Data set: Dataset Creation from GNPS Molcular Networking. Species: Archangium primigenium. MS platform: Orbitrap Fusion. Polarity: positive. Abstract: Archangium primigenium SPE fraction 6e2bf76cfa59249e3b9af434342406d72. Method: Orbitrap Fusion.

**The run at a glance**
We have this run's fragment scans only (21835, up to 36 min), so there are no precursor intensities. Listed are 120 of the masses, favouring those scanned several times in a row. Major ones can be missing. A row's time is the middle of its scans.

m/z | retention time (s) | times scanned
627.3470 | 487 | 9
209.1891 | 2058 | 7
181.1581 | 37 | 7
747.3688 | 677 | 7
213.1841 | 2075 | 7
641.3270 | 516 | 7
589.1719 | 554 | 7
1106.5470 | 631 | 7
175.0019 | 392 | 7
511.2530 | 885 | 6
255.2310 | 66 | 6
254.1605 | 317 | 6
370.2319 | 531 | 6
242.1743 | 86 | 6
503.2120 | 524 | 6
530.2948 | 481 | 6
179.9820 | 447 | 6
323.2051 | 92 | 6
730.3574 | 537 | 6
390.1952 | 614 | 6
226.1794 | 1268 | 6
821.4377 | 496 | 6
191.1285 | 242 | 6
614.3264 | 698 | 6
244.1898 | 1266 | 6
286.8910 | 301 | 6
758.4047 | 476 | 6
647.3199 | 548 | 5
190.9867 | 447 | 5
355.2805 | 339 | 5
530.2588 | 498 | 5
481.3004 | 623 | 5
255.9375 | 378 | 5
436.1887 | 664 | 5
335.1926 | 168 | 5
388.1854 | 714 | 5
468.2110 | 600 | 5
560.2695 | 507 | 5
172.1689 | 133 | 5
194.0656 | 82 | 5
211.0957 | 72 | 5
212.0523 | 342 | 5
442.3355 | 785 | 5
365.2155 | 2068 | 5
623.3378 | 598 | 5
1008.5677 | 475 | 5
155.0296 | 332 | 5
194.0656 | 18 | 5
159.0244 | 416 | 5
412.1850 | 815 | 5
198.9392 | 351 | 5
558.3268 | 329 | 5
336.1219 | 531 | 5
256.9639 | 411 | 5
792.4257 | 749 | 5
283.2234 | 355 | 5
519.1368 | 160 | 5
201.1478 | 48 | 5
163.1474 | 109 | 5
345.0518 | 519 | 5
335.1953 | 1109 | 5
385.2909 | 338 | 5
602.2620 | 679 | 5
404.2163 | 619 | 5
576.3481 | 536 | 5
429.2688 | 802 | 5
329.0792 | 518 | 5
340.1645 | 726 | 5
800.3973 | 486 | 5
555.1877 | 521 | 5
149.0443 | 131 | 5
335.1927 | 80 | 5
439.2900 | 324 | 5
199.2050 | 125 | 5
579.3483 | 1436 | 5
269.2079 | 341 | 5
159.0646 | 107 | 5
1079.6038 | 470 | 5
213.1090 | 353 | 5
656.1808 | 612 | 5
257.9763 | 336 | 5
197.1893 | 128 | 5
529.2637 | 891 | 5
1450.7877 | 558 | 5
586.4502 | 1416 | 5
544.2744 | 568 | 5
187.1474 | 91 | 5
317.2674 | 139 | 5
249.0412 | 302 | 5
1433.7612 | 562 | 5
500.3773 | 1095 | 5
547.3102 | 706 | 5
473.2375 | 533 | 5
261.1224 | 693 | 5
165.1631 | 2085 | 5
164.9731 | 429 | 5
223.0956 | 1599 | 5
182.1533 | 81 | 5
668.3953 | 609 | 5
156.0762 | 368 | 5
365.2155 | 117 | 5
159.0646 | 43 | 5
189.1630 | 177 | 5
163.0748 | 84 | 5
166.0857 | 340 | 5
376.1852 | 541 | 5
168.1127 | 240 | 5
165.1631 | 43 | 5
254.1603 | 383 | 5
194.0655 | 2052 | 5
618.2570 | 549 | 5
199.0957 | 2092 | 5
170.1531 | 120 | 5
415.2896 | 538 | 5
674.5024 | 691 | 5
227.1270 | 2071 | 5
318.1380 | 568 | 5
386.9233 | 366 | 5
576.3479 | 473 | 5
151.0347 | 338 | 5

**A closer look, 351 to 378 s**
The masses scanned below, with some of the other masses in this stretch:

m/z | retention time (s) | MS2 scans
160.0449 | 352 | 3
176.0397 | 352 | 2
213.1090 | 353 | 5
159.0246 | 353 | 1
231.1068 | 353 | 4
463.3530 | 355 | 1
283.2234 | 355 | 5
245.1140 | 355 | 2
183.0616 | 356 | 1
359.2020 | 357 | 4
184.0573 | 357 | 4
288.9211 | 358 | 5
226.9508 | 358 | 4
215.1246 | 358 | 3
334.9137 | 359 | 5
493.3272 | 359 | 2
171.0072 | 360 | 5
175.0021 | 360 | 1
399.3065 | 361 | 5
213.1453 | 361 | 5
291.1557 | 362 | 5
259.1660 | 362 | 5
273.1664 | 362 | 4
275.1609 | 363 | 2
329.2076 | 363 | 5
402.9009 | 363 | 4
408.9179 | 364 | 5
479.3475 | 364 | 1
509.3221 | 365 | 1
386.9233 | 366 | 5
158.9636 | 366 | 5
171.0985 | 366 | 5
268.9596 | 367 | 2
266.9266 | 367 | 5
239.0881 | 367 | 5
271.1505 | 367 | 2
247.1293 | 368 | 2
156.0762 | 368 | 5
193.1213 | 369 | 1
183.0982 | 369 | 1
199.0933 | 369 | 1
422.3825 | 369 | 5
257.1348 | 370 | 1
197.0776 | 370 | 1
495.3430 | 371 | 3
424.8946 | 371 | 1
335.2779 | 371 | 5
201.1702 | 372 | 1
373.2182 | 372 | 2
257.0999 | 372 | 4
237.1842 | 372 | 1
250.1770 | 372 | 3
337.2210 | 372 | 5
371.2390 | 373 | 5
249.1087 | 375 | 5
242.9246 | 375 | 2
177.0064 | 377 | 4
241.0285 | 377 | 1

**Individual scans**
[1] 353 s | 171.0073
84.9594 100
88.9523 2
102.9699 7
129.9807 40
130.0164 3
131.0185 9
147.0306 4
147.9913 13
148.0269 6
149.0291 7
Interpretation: Reads as calcium adduct ion (CaC4H7N2O3+). Confidence 0.87.

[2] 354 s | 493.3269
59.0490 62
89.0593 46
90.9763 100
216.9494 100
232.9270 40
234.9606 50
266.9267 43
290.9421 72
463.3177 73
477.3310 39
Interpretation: Neutral losses: CH2O to 463.3177. By mass alone: 89.0593 C4H9O2+, 59.0490 C3H7O+.

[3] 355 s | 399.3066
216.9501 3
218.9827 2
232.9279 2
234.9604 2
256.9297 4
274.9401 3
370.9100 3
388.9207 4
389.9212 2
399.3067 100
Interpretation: Unknown.

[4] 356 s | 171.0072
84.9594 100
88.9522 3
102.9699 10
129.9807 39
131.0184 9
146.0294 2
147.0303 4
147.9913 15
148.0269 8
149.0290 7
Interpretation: Likely inorganic or metal-containing ion. Confidence 0.80.

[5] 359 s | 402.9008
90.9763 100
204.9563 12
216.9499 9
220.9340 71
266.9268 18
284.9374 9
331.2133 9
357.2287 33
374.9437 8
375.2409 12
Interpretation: Likely inorganic or metal-containing ion. Confidence 0.80.

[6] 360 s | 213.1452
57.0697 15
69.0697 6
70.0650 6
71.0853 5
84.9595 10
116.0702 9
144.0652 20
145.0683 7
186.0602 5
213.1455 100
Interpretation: By mass alone: 71.0853 C5H11+, 57.0697 C4H9+.

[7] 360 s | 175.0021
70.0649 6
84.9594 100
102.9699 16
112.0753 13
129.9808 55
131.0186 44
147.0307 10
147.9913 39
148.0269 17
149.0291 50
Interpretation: Likely metal adduct ion. Confidence 0.57.

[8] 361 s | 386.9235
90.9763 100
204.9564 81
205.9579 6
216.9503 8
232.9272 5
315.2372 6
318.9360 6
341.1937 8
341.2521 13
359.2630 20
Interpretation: Likely inorganic or metal-containing ion. Confidence 0.80.

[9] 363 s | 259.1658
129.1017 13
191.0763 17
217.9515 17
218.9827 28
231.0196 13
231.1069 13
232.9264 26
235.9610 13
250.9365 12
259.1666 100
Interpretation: By mass alone: 129.1017 C6H13N2O+.

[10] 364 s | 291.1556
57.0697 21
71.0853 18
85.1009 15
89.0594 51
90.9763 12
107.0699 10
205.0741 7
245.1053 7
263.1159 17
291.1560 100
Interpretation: Tentative formulas, best first: C15H24NaO4+ 0.09. By mass alone: 107.0699 C4H11O3+, 89.0594 C4H9O2+, 85.1009 C6H13+, 71.0853 C5H11+, 57.0697 C4H9+.

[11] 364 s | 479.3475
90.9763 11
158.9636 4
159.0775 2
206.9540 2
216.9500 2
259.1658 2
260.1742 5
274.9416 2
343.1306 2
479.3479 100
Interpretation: Tentative composition C30H48NaO3+.

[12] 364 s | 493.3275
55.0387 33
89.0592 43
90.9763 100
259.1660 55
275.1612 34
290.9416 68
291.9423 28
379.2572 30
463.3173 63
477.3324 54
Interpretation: Neutral losses: CH2O to 463.3173. By mass alone: 89.0592 C4H9O2+.

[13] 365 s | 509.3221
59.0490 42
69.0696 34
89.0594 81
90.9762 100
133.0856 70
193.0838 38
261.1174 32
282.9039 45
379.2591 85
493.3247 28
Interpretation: By mass alone: 133.0856 C6H13O3+, 89.0594 C4H9O2+, 69.0696 C5H9+, 59.0490 C3H7O+.

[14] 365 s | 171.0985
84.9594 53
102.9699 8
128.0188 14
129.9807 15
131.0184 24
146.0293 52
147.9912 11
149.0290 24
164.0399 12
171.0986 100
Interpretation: No annotation.

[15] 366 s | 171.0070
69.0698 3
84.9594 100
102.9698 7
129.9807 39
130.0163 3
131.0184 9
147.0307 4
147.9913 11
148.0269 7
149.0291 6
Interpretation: Reads as calcium adduct ion (CaC4H7N2O3+). Confidence 0.87.

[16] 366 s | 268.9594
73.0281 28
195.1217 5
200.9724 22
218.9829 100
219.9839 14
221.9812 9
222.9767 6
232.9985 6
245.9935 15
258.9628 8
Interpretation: Unassigned.

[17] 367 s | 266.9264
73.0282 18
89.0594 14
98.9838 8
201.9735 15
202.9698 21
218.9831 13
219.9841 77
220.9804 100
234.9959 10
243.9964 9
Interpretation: Unassigned.

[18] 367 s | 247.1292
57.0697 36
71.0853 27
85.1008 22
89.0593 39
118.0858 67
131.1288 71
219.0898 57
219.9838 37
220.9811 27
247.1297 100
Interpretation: By mass alone: 131.1288 C5H15N4+, 118.0858 C5H12NO2+, 89.0593 C4H9O2+, 85.1008 C6H13+, 71.0853 C5H11+, 57.0697 C4H9+.

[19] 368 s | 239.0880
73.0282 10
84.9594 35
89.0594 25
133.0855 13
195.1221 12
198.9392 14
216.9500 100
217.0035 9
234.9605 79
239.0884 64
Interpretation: Tentative composition C10H16NaO5+. This spectrum alone may not be enough to confirm it. Much of the strong signal is not assigned to this ion.

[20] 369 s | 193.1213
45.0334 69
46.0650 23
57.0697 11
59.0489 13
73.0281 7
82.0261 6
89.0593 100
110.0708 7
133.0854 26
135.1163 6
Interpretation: Ion C12H17O2+, likely [M+H]+ of C12H16O2; structure open. Confidence 0.84.
Fragment ions:
m/z 45.0334 C2H5O+
m/z 57.0697 C4H9+
m/z 59.0489 C3H7O+
m/z 73.0281 C3H5O2+
m/z 135.1163 C10H15+ (C2H2O2 lost)

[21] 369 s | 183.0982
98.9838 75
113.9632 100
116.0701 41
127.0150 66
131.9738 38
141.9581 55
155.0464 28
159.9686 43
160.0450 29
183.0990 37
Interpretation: Tentative composition C6H11N6O+. This spectrum alone may not be enough to confirm it. Much of the strong signal is not assigned to this ion.

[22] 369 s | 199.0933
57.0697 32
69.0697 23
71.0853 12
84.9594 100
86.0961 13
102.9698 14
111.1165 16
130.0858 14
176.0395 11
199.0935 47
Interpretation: By mass alone: 130.0858 C6H12NO2+, 71.0853 C5H11+, 69.0697 C5H9+, 57.0697 C4H9+.

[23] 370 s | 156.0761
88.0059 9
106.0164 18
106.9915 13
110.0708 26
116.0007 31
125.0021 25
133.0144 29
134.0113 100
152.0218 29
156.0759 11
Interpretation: Ion C6H10N3O2+, likely [M+H]+ of C6H9N3O2; structure open. Much of the strong signal is not assigned to this ion.

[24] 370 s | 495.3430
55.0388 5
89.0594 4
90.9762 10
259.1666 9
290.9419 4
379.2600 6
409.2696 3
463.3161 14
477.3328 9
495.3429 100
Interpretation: Tentative composition C30H48NaO4+. Confidence 0.78.
Fragment ions:
m/z 259.1666 C15H24NaO2+
m/z 379.2600 C24H36NaO2+
m/z 409.2696 C25H38NaO3+ (C5H10O lost)
m/z 463.3161 C29H44NaO3+ (CH4O lost)
m/z 477.3328 C30H46NaO3+ (H2O lost)
m/z 495.3429 C30H48NaO4+ precursor

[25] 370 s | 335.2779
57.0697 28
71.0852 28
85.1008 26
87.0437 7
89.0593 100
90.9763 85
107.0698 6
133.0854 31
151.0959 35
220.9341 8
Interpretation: [M+H]+ of C18H38O5; a weak lead is 2-[2-[2-(2-decoxyethoxy)ethoxy]ethoxy]ethanol, CCCCCCCCCCOCCOCCOCCOCCO or something close to it. Confidence 0.65. Class: Organooxygen compounds.
Fragment ions:
m/z 57.0697 C4H9+
m/z 71.0852 C5H11+
m/z 85.1008 C6H13+
m/z 87.0437 C4H7O2+
m/z 107.0698 C4H11O3+
m/z 151.0959 C6H15O4+

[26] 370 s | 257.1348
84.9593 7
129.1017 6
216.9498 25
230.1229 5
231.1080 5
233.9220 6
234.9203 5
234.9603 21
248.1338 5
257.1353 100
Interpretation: Neutral losses: HCN to 230.1229. By mass alone: 129.1017 C6H13N2O+.

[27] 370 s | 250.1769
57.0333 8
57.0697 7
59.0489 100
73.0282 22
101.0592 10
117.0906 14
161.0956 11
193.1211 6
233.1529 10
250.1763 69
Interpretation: By mass alone: 117.0906 C6H13O2+, 101.0592 C5H9O2+, 73.0282 C3H5O2+, 59.0489 C3H7O+, 57.0697 C4H9+, 57.0333 C3H5O+.

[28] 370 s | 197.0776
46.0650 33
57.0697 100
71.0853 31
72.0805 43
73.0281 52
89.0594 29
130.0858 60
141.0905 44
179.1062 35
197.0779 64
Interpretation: By mass alone: 141.0905 C8H13O2+, 130.0858 C6H12NO2+, 89.0594 C4H9O2+, 73.0281 C3H5O2+, 71.0853 C5H11+, 57.0697 C4H9+.

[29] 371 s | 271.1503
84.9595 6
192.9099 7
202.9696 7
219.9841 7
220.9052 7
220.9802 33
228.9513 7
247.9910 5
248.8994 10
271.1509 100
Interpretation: Unassigned.

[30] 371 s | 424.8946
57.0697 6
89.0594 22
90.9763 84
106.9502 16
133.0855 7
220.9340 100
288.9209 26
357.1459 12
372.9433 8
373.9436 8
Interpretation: Likely inorganic or metal-containing ion. Confidence 0.80.

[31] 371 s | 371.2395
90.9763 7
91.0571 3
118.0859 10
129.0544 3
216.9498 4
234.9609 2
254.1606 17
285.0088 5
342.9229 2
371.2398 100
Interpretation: By mass alone: 129.0544 C6H9O3+, 118.0859 C5H12NO2+.

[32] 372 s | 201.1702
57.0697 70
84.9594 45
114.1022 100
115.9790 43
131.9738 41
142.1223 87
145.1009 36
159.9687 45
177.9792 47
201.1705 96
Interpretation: Ion C9H21N4O+, likely [M+H]+ of C9H20N4O; structure open.

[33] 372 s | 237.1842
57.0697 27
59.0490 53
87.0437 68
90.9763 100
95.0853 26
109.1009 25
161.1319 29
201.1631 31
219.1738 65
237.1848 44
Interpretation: Ion C15H25O2+, likely [M+H]+ of C15H24O2; structure open. Confidence 0.95.
Fragment ions:
m/z 57.0697 C4H9+
m/z 59.0490 C3H7O+
m/z 87.0437 C4H7O2+
m/z 95.0853 C7H11+
m/z 109.1009 C8H13+
m/z 161.1319 C12H17+ (C3H8O2 lost)
m/z 201.1631 C15H21+ (2 H2O lost)
m/z 219.1738 C15H23O+ (H2O lost)
m/z 237.1848 C15H25O2+ precursor

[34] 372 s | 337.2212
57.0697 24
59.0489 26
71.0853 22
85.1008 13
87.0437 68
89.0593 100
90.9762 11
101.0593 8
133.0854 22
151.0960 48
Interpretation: Ion C16H33O7+, likely [M+H]+ of C16H32O7; structure open. Confidence 0.88.
Fragment ions:
m/z 57.0697 C4H9+
m/z 59.0489 C3H7O+
m/z 71.0853 C5H11+
m/z 85.1008 C6H13+
m/z 87.0437 C4H7O2+
m/z 89.0593 C4H9O2+
m/z 101.0593 C5H9O2+
m/z 133.0854 C6H13O3+
m/z 151.0960 C6H15O4+

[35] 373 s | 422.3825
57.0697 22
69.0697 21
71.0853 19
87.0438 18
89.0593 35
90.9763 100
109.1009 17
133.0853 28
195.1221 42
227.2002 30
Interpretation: Tentative composition C23H52NO5+. This spectrum alone may not be enough to confirm it. Confidence 0.73.
Fragment ions:
m/z 57.0697 C4H9+
m/z 69.0697 C5H9+
m/z 71.0853 C5H11+
m/z 87.0438 C4H7O2+
m/z 109.1009 C8H13+
m/z 195.1221 C8H19O5+
m/z 227.2002 C14H27O2+
Possible structures for C23H48O5 [M+NH4]+ (probability):
2-[2-[2-(2-pentadecoxyethoxy)ethoxy]ethoxy]ethanol, CCCCCCCCCCCCCCCOCCOCCOCCOCCO (0.30)
not listed (0.70)

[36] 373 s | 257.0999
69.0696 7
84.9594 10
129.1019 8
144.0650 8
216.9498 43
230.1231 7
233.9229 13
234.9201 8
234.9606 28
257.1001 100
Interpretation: By mass alone: 69.0696 C5H9+.

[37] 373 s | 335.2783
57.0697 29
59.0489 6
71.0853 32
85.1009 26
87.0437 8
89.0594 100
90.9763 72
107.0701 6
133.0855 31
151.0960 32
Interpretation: [M+H]+ of C18H38O5; a weak lead is 2-[2-[2-(2-decoxyethoxy)ethoxy]ethoxy]ethanol, CCCCCCCCCCOCCOCCOCCOCCO or something close to it. Confidence 0.66. Class: Organooxygen compounds.
Fragment ions:
m/z 57.0697 C4H9+
m/z 59.0489 C3H7O+
m/z 71.0853 C5H11+
m/z 85.1009 C6H13+
m/z 87.0437 C4H7O2+
m/z 107.0701 C4H11O3+
m/z 151.0960 C6H15O4+

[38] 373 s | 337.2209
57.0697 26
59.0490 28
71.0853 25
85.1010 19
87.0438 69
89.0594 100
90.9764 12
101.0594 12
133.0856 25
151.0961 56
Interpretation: Ion C16H33O7+, likely [M+H]+ of C16H32O7; structure open. Confidence 0.88.
Fragment ions:
m/z 57.0697 C4H9+
m/z 59.0490 C3H7O+
m/z 71.0853 C5H11+
m/z 85.1010 C6H13+
m/z 87.0438 C4H7O2+
m/z 89.0594 C4H9O2+
m/z 101.0594 C5H9O2+
m/z 133.0856 C6H13O3+
m/z 151.0961 C6H15O4+

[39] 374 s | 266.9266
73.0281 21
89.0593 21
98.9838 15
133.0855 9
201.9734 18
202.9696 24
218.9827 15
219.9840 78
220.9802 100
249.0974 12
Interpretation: Unknown.

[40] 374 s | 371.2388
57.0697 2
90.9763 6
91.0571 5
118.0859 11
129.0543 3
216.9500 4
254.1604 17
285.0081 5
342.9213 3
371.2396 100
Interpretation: By mass alone: 129.0543 C6H9O3+, 118.0859 C5H12NO2+, 57.0697 C4H9+.

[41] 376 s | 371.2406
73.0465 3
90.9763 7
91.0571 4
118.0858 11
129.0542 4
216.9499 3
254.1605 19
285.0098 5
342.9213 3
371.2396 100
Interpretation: By mass alone: 129.0542 C6H9O3+, 118.0858 C5H12NO2+.

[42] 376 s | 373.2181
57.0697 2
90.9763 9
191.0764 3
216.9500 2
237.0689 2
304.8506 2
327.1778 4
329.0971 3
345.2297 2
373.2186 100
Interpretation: By mass alone: 57.0697 C4H9+.

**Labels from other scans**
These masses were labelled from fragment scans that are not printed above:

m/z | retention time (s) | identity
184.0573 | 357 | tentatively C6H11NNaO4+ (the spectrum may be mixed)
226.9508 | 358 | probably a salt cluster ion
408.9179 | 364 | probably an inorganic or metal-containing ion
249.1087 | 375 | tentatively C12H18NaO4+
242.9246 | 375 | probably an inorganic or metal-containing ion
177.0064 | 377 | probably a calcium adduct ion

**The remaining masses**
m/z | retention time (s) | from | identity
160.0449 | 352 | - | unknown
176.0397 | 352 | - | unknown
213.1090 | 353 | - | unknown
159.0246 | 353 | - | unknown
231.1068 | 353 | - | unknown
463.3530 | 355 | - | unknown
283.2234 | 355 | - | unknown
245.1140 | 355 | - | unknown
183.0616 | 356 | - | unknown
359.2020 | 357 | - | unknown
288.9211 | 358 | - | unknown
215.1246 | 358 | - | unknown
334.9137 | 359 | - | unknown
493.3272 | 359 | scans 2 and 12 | unknown
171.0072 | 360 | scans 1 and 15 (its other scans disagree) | probably a calcium adduct ion
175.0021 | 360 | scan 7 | probably a metal adduct ion
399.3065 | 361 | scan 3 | unknown
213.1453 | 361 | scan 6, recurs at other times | unknown (perhaps background, or a peak's tail)
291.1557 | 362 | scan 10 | unknown
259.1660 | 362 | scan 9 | unknown
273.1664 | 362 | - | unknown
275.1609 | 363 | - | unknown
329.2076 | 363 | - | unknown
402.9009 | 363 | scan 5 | probably an inorganic or metal-containing ion
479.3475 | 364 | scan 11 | tentatively C30H48NaO3+
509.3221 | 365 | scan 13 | unknown
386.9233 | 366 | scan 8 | probably an inorganic or metal-containing ion
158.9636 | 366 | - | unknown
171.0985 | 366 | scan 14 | unknown
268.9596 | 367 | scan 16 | unknown
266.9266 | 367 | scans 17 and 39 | unknown
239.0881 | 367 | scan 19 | tentatively C10H16NaO5+ (the spectrum may be mixed)
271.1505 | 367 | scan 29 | unknown
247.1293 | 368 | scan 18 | unknown
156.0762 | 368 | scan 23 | probably C6H9N3O2 [M+H]+ (the spectrum may be mixed)
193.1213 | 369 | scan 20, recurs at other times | probably C12H16O2 [M+H]+ (perhaps background, or a peak's tail)
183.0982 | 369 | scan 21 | tentatively C6H11N6O+ (the spectrum may be mixed)
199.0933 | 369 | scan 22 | unknown
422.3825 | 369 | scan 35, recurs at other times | tentatively C23H52NO5+ (perhaps background, or a peak's tail)
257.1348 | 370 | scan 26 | unknown
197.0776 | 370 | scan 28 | unknown
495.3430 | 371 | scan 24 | tentatively C30H48NaO4+
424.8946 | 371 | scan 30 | probably an inorganic or metal-containing ion
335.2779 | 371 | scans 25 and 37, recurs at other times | tentatively 2-[2-[2-(2-decoxyethoxy)ethoxy]ethoxy]ethanol or an isomer, C18H38O5 [M+H]+, usually a lab contaminant (perhaps background, or a peak's tail)
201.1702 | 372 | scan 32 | probably C9H20N4O [M+H]+
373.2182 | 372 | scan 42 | unknown
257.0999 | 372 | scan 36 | unknown
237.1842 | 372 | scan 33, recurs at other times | probably C15H24O2 [M+H]+ (perhaps background, or a peak's tail)
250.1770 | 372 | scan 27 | unknown
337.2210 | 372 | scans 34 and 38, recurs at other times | probably C16H32O7 [M+H]+ (perhaps background, or a peak's tail)
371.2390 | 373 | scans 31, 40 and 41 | unknown
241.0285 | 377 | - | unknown